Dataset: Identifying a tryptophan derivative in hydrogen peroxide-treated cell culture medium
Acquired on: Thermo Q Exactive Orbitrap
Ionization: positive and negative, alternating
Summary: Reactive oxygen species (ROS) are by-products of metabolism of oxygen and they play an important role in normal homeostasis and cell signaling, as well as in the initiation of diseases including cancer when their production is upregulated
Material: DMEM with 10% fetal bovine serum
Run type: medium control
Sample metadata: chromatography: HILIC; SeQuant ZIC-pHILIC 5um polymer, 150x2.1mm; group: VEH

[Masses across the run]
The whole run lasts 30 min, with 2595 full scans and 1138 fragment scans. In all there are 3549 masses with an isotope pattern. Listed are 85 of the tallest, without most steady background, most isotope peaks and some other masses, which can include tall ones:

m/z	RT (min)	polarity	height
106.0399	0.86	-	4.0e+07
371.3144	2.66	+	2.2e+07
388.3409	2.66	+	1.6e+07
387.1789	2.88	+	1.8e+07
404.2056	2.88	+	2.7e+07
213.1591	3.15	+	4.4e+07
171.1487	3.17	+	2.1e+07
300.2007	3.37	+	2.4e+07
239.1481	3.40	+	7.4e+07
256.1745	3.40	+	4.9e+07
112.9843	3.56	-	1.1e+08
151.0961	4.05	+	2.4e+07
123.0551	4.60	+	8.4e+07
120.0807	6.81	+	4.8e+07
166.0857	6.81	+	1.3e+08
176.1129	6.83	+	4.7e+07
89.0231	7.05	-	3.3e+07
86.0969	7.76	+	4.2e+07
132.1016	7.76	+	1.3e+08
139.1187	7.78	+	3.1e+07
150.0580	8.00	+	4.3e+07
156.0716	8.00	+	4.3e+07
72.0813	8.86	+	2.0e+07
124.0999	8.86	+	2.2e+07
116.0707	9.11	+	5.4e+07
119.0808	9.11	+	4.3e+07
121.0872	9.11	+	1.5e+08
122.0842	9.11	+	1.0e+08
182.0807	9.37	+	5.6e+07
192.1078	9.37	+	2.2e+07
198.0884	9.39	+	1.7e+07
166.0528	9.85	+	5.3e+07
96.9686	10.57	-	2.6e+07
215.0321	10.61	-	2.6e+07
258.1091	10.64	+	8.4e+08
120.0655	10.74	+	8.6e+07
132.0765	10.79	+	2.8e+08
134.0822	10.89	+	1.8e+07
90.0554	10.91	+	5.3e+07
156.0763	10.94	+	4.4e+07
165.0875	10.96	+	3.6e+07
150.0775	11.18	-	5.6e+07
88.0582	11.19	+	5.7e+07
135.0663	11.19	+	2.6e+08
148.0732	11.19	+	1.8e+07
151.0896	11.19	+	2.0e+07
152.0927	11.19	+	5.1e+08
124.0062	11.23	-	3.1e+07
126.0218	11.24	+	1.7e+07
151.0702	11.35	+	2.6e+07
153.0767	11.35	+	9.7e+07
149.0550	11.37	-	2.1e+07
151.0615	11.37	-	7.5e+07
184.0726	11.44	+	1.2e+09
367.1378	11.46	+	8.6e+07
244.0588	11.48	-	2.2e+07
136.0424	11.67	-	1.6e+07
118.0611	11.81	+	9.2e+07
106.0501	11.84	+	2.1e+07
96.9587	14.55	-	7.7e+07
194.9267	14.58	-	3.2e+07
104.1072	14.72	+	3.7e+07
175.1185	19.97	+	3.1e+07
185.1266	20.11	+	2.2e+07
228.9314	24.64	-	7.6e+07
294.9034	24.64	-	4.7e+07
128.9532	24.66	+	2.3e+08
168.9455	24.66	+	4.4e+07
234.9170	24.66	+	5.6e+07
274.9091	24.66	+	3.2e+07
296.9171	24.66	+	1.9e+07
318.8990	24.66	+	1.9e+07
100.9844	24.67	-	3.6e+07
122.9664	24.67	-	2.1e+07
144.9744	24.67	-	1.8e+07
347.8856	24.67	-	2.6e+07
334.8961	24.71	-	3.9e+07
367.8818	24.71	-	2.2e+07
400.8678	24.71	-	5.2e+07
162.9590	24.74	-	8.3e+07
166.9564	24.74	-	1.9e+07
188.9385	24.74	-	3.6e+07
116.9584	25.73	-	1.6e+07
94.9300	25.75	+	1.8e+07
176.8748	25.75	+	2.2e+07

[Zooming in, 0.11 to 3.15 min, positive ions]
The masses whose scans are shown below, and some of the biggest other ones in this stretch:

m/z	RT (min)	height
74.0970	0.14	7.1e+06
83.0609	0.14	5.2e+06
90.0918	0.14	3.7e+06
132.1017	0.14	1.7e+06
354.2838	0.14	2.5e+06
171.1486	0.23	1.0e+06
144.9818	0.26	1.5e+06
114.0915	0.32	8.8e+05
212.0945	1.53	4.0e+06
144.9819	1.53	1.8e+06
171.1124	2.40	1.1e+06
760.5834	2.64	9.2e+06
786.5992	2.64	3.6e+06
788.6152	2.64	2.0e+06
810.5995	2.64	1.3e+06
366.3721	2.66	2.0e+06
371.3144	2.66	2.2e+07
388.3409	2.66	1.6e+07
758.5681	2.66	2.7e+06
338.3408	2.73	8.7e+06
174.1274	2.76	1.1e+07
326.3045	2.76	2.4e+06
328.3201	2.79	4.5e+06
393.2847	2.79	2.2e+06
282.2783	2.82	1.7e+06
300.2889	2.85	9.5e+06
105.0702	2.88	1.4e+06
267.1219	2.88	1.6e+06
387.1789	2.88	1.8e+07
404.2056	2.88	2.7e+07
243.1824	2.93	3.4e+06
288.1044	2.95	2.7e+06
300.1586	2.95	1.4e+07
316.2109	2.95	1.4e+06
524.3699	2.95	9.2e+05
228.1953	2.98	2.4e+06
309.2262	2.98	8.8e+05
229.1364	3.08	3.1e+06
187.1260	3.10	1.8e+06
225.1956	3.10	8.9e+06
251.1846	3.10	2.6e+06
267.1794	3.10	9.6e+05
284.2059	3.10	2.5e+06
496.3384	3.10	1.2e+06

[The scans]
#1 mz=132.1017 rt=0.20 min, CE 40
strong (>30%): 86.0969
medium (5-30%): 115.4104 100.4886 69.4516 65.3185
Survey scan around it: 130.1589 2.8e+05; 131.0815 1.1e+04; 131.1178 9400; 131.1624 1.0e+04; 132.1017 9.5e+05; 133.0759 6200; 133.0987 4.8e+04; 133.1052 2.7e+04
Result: Composition C6H14NO2+; not identified further. A better scan would help confirm this. Some main peaks are unassigned, so the spectrum may be mixed.

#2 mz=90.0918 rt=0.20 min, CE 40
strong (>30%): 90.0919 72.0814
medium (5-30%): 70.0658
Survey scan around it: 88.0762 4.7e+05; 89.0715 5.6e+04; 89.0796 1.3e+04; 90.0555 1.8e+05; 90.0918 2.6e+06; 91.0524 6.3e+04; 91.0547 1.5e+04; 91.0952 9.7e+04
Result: Likely formula C4H11NO ([M+H]+, ion C4H12NO+). (p = 0.82).
Ranked candidates for C4H11NO [M+H]+:
Dimethylethanolamine, CN(C)CCO: 0.48
2-(ethylamino)ethanol, CCNCCO: 0.04
other: 0.48
Peak formulas, by exact mass:
90.0919 C4H12NO+ precursor
72.0814 C4H10N+ (H2O lost)

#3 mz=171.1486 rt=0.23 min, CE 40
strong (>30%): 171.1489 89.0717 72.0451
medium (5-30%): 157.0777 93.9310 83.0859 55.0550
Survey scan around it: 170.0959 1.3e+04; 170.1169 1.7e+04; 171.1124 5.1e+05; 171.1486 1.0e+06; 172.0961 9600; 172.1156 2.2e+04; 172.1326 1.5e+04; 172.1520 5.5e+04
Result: Likely formula C9H18N2O ([M+H]+, ion C9H19N2O+). (p = 0.88).
Ranked candidates for C9H18N2O [M+H]+:
3-Cyclohexyl-1,1-dimethylurea, CN(C)C(=O)NC1CCCCC1: 0.14
other: 0.86
Peak formulas, by exact mass:
171.1489 C9H19N2O+ precursor
89.0717 C3H9N2O+ (C6H10 lost)
83.0859 C6H11+ (C3H8N2O lost)
72.0451 C3H6NO+ (C6H13N lost)
55.0550 C4H7+ (C5H12N2O lost)

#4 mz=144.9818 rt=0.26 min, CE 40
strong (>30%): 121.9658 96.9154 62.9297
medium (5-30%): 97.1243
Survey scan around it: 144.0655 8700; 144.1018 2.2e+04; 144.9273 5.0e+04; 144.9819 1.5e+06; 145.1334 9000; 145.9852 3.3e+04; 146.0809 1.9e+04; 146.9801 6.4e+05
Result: Reads as inorganic or metal-containing ion. (p = 0.65)

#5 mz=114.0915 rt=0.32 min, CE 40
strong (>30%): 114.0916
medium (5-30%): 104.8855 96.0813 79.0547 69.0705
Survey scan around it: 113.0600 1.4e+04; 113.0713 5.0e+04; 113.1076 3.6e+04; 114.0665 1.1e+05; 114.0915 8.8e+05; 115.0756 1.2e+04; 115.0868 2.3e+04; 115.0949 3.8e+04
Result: Likely formula C6H11NO ([M+H]+, ion C6H12NO+). (p = 0.77).
Ranked candidates:
Caprolactam, OC1=NCCCCC1 as [M+H]+: 0.38
Aminocaproic acid, NCCCCCC(=O)O as [M+H-H2O]+: 0.12
Cyclohexanone oxime, ON=C1CCCCC1 as [M+H]+: 0.10
other: 0.40
Peak formulas, by exact mass:
114.0916 C6H12NO+ precursor
96.0813 C6H10N+ (H2O lost)
79.0547 C6H7+ (H2O + NH3 lost)
69.0705 C5H9+ (CH3NO lost)

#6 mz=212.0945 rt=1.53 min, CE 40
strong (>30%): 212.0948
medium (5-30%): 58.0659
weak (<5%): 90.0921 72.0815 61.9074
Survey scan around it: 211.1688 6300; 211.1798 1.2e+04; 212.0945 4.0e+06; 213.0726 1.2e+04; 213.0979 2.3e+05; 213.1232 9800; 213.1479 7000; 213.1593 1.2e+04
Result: Tentative composition C7H18NO4S+. (p = 0.70).
Ranked candidates for C7H17NO4S [M+H]+:
C[N+](C)(CCO)CCCS(=O)(=O)[O-]: 0.33
other: 0.67
Peak formulas, by exact mass:
212.0948 C7H18NO4S+ precursor
90.0921 C4H12NO+ (C3H6O3S lost)
72.0815 C4H10N+ (C3H8O4S lost)
58.0659 C3H8N+ (C4H10O4S lost)

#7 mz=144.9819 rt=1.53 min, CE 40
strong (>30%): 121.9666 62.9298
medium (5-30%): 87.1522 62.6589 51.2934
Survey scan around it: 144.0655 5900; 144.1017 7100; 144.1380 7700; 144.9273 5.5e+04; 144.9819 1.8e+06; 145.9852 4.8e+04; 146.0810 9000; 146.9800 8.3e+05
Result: Reads as inorganic or metal-containing ion. (p = 0.80)

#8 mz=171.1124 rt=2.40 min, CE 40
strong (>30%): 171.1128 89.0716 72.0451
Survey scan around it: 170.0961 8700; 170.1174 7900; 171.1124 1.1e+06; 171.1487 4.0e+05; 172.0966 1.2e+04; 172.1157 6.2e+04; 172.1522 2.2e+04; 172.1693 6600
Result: Likely formula C8H14N2O2 ([M+H]+, ion C8H15N2O2+). (p = 0.87).
Peak formulas, by exact mass:
171.1128 C8H15N2O2+ precursor
89.0716 C3H9N2O+ (C5H6O lost)
72.0451 C3H6NO+ (C5H9NO lost)

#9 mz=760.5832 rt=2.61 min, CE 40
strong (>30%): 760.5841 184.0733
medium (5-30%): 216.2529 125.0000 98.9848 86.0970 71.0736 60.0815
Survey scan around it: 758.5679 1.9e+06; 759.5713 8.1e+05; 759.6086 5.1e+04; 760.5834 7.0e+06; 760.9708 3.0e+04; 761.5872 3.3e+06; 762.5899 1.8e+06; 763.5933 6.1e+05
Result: phosphatidylcholine; PC 34:1; C42H82NO8P; [M+H]+.
Peak formulas, by exact mass:
760.5841 C42H83NO8P+ precursor
184.0733 C5H15NO4P+
125.0000 C2H6O4P+
98.9848 H4O4P+
86.0970 C5H12N+
60.0815 C3H10N+

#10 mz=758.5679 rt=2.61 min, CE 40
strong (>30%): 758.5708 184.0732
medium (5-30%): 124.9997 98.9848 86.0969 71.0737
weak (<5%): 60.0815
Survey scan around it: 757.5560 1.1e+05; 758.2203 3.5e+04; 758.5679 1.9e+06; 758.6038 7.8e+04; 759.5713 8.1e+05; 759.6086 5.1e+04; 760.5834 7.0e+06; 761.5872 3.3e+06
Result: PC 34:2, C42H80NO8P, [M+H]+; phosphatidylcholine by its class-specific fragments. Sum composition; the individual chains are not resolved.
Peak formulas, by exact mass:
758.5708 C42H81NO8P+ precursor
184.0732 C5H15NO4P+
124.9997 C2H6O4P+
98.9848 H4O4P+
86.0969 C5H12N+
60.0815 C3H10N+

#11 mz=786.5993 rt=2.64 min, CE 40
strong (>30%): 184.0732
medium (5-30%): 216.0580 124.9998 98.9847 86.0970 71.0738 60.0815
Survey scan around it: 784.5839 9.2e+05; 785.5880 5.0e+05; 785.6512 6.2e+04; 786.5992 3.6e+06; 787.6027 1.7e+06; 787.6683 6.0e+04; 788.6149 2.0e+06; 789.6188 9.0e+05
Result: PC 36:2, C44H84NO8P, [M+H]+; phosphatidylcholine by its class-specific fragments. Sum composition; the individual chains are not resolved.
Peak formulas, by exact mass:
184.0732 C5H15NO4P+
124.9998 C2H6O4P+
98.9847 H4O4P+
86.0970 C5H12N+
60.0815 C3H10N+

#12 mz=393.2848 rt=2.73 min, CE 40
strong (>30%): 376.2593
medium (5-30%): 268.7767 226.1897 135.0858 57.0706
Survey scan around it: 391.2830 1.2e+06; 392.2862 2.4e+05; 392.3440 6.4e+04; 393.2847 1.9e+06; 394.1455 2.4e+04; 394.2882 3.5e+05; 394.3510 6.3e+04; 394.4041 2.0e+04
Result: Neutral losses: NH3 to 376.2593. Tentative formulas, best first: C21H37N4O3+ 0.92. The first would be C21H36N4O3 as [M+H]+. Under C21H37N4O3+: fragment formulas: 376.2593 C21H34N3O3+, 57.0706 C4H9+.

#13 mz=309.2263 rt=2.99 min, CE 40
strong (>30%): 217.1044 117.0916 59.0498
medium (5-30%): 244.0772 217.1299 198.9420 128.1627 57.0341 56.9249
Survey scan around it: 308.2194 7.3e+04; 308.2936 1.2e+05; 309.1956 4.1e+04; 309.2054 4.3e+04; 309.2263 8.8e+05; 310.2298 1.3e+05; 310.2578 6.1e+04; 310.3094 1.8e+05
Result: Tentatively PPG (5), CC(O)COC(C)COC(C)COC(C)COC(C)CO (C15H32O6, [M+H]+). A better scan would help confirm this. (p = 0.66).
Ranked candidates for C15H32O6 [M+H]+:
PPG (5), CC(O)COC(C)COC(C)COC(C)COC(C)CO: 0.66
other: 0.34
Peak formulas, by exact mass:
117.0916 C6H13O2+ (C9H20O4 lost)
59.0498 C3H7O+
57.0341 C3H5O+

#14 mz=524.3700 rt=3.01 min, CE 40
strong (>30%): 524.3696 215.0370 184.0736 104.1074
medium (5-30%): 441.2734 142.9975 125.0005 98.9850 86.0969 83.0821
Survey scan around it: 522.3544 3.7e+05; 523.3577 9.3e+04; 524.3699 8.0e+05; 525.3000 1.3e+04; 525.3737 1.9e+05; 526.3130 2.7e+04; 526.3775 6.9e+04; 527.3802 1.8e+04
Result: [M+H]+ of LPC 18:0, C26H54NO7P (rule-based lipid annotation).
Peak formulas, by exact mass:
524.3696 C26H55NO7P+ precursor
184.0736 C5H15NO4P+
125.0005 C2H6O4P+
104.1074 C5H14NO+
98.9850 H4O4P+
86.0969 C5H12N+

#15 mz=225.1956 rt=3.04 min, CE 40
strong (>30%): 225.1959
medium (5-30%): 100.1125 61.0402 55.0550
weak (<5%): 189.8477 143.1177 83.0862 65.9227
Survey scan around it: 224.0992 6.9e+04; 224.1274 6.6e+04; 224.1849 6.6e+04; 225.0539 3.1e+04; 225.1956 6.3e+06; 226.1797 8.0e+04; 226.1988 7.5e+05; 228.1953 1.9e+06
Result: Neutral formula C13H24N2O ([M+H]+); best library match Dicyclohexylurea, SMILES N(C(=O)NC1CCCCC1)C1CCCCC1. Compound class: Organic carbonic acids and derivatives.
Peak formulas, by exact mass:
225.1959 C13H25N2O+ precursor
143.1177 C7H15N2O+ (*NC(=O)NC1CCCCC1)
100.1125 C6H14N+ (*NC1CCCCC1)
83.0862 C6H11+ (*C1CCCCC1)
55.0550 C4H7+ (C9H18N2O lost)

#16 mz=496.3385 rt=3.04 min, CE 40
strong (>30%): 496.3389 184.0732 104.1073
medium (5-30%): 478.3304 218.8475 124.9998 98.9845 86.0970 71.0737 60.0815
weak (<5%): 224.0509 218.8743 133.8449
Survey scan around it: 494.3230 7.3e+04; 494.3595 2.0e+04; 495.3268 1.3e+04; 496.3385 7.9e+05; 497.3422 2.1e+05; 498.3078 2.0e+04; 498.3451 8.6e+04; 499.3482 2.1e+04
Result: lysophosphatidylcholine; LPC 16:0; C24H50NO7P; [M+H]+.
Peak formulas, by exact mass:
496.3389 C24H51NO7P+ precursor
478.3304 C24H49NO6P+ (H2O lost)
184.0732 C5H15NO4P+
124.9998 C2H6O4P+
104.1073 C5H14NO+
98.9845 H4O4P+
86.0970 C5H12N+
60.0815 C3H10N+

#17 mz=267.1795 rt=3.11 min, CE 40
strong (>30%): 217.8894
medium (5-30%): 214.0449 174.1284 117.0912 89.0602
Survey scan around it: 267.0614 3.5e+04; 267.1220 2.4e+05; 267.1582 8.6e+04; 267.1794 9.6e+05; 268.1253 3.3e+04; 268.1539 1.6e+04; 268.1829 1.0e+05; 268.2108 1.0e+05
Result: Composition C12H27O6+; not identified further. A better scan would help confirm this. Some main peaks are unassigned, so the spectrum may be mixed.

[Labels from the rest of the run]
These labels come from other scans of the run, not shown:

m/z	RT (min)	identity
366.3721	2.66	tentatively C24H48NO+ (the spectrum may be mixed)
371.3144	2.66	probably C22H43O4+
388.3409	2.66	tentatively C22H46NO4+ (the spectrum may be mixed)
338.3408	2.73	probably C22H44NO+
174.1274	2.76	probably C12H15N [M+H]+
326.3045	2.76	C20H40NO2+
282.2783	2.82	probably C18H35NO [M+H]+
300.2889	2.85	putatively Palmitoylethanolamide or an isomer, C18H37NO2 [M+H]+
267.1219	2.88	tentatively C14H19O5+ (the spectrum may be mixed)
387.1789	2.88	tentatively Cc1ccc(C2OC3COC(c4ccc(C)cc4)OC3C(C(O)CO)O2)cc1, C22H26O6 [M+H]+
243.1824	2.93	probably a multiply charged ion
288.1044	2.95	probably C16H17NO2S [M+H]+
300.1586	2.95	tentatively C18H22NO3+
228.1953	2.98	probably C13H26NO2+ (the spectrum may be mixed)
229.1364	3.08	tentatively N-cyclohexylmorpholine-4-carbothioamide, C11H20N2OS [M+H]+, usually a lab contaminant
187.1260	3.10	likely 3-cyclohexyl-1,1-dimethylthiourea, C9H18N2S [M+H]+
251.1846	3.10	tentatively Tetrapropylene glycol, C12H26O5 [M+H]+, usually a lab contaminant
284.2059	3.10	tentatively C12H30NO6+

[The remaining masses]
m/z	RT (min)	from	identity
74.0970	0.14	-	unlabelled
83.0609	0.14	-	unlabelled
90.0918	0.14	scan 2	probably C4H11NO [M+H]+
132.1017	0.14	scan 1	probably C6H14NO2+ (the spectrum may be mixed)
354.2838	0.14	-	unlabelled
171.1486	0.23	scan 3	probably C9H18N2O [M+H]+
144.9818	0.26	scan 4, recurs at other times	probably an inorganic or metal-containing ion (perhaps background, or a peak's tail)
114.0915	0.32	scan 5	probably C6H11NO [M+H]+
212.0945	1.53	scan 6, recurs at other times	tentatively C7H18NO4S+ (perhaps background, or a peak's tail)
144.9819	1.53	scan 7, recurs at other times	probably an inorganic or metal-containing ion (perhaps background, or a peak's tail)
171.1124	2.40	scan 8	probably C8H14N2O2 [M+H]+
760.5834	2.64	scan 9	PC 34:1, C42H82NO8P [M+H]+
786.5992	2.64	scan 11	PC 36:2, C44H84NO8P [M+H]+
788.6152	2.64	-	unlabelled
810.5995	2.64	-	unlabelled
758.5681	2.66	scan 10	PC 34:2, C42H80NO8P [M+H]+
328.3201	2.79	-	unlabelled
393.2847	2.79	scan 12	unlabelled
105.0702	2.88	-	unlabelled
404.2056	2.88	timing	probably [M+NH4]+ of the molecule that gives 387.1789 (C22H26O6)
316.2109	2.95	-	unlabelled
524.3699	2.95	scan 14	LPC 18:0, C26H54NO7P [M+H]+
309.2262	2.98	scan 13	tentatively PPG (5), C15H32O6 [M+H]+, usually a lab contaminant
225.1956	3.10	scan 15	putatively Dicyclohexylurea, C13H24N2O [M+H]+, usually a lab contaminant
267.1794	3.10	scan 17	probably C12H27O6+ (the spectrum may be mixed)
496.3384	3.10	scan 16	LPC 16:0, C24H50NO7P [M+H]+

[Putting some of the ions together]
- At 2.88 min, 2 masses probably come from one molecule, tentatively Cc1ccc(C2OC3COC(c4ccc(C)cc4)OC3C(C(O)CO)O2)cc1 (C22H26O6): 387.1789 [M+H]+ and 404.2056 [M+NH4]+.